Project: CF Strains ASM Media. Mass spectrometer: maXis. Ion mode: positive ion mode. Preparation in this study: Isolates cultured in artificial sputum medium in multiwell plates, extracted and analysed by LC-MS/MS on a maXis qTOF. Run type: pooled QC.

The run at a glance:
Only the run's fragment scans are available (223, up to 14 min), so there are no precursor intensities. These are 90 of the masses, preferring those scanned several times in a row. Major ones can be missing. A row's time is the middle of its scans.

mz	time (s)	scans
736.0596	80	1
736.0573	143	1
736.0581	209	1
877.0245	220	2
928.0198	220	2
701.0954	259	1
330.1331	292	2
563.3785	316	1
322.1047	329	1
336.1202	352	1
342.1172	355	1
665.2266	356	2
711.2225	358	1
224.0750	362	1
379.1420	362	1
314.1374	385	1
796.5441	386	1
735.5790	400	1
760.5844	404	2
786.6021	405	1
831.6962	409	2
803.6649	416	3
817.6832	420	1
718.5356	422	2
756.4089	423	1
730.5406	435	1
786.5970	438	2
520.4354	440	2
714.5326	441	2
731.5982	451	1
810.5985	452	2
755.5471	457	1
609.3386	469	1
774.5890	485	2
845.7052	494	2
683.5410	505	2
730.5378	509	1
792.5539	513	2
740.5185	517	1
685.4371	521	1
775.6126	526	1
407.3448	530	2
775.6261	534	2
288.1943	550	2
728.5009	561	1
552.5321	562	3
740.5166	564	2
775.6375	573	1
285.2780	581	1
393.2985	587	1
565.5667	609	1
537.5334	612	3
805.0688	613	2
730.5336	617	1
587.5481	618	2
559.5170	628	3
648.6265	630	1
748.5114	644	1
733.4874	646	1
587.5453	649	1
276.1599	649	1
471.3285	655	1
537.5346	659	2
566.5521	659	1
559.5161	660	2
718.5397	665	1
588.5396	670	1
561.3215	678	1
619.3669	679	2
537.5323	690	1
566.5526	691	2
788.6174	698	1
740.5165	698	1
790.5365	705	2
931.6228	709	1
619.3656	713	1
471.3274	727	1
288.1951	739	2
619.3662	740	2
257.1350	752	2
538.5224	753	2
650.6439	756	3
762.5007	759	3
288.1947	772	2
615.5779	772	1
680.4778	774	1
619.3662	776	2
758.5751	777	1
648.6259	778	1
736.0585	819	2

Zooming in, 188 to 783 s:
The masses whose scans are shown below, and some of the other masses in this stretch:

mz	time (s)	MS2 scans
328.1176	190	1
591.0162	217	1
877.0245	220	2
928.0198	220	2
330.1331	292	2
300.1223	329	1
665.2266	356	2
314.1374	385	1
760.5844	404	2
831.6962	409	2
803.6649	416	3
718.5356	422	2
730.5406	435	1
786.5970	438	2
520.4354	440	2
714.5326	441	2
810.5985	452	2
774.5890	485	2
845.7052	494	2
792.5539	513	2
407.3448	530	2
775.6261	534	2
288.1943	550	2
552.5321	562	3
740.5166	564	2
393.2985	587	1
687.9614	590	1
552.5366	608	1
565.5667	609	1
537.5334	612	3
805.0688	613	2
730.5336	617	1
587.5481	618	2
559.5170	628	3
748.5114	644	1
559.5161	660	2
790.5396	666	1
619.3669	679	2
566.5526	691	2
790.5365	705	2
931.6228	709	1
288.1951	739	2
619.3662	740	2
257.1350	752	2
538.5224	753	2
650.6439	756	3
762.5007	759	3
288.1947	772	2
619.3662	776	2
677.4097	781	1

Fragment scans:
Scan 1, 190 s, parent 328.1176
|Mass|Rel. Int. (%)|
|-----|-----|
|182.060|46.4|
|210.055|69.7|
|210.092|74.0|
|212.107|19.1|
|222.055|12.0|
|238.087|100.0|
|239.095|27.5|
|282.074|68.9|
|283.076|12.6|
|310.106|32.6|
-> Likely formula C18H17NO5 ([M+H]+, ion C18H18NO5+).
Assigned peaks: 182.060 C12H8NO+; 210.055 C13H8NO2+; 210.092 C14H12NO+; 212.107 C14H14NO+; 222.055 C14H8NO2+; 238.087 C15H12NO2+ (C3H6O3 lost); 282.074 C16H12NO4+ (C2H6O lost); 310.106 C18H16NO4+ (H2O lost)

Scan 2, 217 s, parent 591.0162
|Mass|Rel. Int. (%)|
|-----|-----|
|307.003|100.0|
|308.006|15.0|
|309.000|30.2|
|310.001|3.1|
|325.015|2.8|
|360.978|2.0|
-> Ion formula C20H18Cl2N8NaO4S2+; adduct and structure open. Likely class: Benzene and substituted derivatives.

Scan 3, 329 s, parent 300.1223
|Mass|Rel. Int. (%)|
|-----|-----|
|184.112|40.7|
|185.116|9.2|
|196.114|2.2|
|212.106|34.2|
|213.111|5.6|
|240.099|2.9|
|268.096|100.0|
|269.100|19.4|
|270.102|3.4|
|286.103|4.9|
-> Likely formula C17H17NO4 ([M+H]+, ion C17H18NO4+). Likely class: Coumarins and derivatives.
Assigned peaks: 184.112 C13H14N+; 212.106 C14H14NO+ (C3H4O3 lost); 268.096 C16H14NO3+ (CH4O lost)
Ranked candidates for C17H17NO4 [M+H]+: 0.20 COC(=O)c1cc2cc3c4c(c2oc1=O)CCCN4CCC3 (in silico); 0.80 other

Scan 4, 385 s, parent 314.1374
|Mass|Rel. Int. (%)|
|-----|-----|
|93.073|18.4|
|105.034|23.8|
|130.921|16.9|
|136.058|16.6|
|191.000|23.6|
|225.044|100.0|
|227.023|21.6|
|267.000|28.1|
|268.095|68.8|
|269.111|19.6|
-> [M+H]+ of C18H19NO4; best candidate, uncertain: Coumarin 314, CCOC(=O)c1cc2cc3c4c(c2oc1=O)CCCN4CCC3. Some main peaks are unassigned, so the spectrum may be mixed.

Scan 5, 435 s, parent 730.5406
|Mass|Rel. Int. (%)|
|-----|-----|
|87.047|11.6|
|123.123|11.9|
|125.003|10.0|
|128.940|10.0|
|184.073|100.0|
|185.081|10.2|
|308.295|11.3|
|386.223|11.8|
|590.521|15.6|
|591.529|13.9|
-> Lipid: PC 32:2 (C40H76NO8P, [M+H]+). Only the total of carbons and double bonds is known.
Assigned peaks: 185.081 C9H13O4+; 308.295 C20H38NO+

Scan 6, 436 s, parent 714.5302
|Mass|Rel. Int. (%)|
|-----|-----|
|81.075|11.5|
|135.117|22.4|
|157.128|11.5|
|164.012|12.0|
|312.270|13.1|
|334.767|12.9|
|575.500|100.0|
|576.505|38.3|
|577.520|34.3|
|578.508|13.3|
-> Low-mass fragments fit 135.117 C10H15+.

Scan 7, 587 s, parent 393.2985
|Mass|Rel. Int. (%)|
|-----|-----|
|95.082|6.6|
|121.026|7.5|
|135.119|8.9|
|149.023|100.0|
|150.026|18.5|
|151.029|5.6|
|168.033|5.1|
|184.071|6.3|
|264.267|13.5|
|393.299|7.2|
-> Ion formula probably C24H41O4+. Possibly formed in the source.
Assigned peaks: 149.023 C8H5O3+; 393.299 C24H41O4+ precursor

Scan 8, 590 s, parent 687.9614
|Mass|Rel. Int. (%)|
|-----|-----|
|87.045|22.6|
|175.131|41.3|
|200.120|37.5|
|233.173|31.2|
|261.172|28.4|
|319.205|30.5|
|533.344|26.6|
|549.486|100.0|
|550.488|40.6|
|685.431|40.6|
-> Low-mass fragments fit 87.045 C4H7O2+.

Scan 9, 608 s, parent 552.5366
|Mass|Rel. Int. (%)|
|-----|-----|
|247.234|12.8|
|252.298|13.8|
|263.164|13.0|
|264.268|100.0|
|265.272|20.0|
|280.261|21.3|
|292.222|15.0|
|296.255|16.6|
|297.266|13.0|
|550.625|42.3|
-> A weak lead: Cer 35:1;O2, C35H69NO3, [M+H]+. Some main peaks are unassigned, so the spectrum may be mixed.

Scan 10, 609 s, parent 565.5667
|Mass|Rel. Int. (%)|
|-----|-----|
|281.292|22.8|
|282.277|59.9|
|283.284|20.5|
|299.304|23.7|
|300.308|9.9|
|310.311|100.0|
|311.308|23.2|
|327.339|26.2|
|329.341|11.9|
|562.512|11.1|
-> Tentatively N-[2-(hexadecanoylamino)ethyl]octadecanamide, CCCCCCCCCCCCCCCCCC(=O)NCCNC(=O)CCCCCCCCCCCCCCC or a related isomer (C36H72N2O2, [M+H]+).
Assigned peaks: 282.277 C18H36NO+; 299.304 C18H39N2O+; 310.311 C20H40NO+; 311.308 C19H39N2O+; 327.339 C20H43N2O+; 329.341 C21H45O2+

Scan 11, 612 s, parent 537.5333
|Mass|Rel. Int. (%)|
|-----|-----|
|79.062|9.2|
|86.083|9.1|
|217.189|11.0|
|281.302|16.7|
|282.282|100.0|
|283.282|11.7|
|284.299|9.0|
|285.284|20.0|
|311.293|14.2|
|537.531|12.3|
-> Ion formula probably C34H69N2O2+. A better scan would help confirm this. Some main peaks are unassigned, so the spectrum may be mixed.

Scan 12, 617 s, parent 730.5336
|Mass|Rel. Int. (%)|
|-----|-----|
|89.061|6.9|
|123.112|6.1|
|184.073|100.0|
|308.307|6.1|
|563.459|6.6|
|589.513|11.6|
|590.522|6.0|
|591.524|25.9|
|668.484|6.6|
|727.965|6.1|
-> Ion formula probably C40H77NO8P+.
Assigned peaks: 563.459 C35H64O3P+

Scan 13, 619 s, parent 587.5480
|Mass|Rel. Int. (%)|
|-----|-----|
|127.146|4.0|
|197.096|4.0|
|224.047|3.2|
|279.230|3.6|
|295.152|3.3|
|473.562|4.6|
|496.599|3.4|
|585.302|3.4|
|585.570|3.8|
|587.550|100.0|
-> Ion formula C36H72N2NaO2+; adduct and structure open. This ion alone may not settle the call.

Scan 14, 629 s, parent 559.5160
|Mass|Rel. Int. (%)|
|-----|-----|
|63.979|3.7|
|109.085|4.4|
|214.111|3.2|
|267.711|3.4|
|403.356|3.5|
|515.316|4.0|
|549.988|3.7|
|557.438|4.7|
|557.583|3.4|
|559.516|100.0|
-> Ion formula probably C34H68N2NaO2+. This ion alone may not settle the call.

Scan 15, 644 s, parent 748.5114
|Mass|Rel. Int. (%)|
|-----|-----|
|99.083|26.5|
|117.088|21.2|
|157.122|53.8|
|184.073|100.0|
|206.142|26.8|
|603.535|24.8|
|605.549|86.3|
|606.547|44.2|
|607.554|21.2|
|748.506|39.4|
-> Likely the lipid PS 33:1 (C39H74NO10P, [M+H]+).
Assigned peaks: 157.122 C9H17O2+; 606.547 C38H72NO4+; 748.506 C39H75NO10P+ precursor

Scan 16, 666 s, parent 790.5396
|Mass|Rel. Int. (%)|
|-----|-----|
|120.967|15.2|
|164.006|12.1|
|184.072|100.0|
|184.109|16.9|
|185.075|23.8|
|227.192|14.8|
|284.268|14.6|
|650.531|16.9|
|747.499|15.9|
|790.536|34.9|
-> Ion formula probably C45H77NO8P+. Likely class: Glycerophospholipids.
Assigned peaks: 184.109 C6H19NO3P+; 747.499 C43H72O8P+ (C2H5N lost); 790.536 C45H77NO8P+ precursor

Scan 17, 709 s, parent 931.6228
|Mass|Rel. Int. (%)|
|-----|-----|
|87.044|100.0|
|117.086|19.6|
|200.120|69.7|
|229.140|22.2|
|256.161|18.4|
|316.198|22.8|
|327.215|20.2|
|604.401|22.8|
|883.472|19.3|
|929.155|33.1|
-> Low-mass fragments fit 87.044 C4H7O2+.

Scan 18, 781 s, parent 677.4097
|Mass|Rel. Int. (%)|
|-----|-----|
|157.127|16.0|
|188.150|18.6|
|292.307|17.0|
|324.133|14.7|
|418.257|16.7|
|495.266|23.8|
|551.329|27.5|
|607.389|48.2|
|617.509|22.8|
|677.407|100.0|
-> Formula only (level 4): C40H49FN8O, [M+H]+.
Assigned peaks: 188.150 C7H18N5O+; 677.407 C40H50FN8O+ precursor

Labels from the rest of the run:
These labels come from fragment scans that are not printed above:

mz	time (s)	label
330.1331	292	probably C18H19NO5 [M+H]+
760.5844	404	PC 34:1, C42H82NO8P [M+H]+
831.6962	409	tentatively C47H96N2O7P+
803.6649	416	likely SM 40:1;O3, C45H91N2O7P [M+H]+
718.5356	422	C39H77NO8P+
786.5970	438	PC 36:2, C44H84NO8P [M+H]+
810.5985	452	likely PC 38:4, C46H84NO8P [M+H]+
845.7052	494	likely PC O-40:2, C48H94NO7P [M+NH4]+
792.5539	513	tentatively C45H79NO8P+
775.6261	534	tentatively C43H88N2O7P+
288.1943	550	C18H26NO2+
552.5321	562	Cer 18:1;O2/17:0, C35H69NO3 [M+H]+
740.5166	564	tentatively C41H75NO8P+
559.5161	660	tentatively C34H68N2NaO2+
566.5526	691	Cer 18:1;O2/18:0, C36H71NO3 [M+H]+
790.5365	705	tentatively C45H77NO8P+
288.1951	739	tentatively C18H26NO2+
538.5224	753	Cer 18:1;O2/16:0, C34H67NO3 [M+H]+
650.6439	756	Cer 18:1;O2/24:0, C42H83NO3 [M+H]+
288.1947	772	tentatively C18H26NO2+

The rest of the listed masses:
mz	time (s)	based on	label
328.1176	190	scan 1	probably C18H17NO5 [M+H]+
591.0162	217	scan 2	C20H18Cl2N8NaO4S2+
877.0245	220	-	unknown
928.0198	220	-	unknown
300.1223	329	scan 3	probably C17H17NO4 [M+H]+
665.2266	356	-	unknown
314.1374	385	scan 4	tentatively Coumarin 314, C18H19NO4 [M+H]+ (the spectrum may be mixed), usually a lab contaminant
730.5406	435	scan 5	PC 32:2, C40H76NO8P [M+H]+
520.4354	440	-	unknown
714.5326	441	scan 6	unknown
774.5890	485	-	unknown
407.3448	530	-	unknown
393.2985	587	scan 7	tentatively C24H41O4+
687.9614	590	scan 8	unknown
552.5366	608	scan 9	tentatively Cer 35:1;O2, C35H69NO3 [M+H]+ (the spectrum may be mixed)
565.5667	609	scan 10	tentatively N-[2-(hexadecanoylamino)ethyl]octadecanamide or an isomer, C36H72N2O2 [M+H]+, usually a lab contaminant
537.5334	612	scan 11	tentatively C34H69N2O2+ (the spectrum may be mixed)
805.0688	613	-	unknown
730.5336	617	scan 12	tentatively C40H77NO8P+
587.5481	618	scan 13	probably C36H72N2NaO2+
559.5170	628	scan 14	tentatively C34H68N2NaO2+
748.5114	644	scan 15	likely PS 33:1, C39H74NO10P [M+H]+
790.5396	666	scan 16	tentatively C45H77NO8P+
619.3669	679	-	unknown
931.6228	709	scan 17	unknown
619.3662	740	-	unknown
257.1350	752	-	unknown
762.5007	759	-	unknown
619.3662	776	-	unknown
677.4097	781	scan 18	probably C40H49FN8O [M+H]+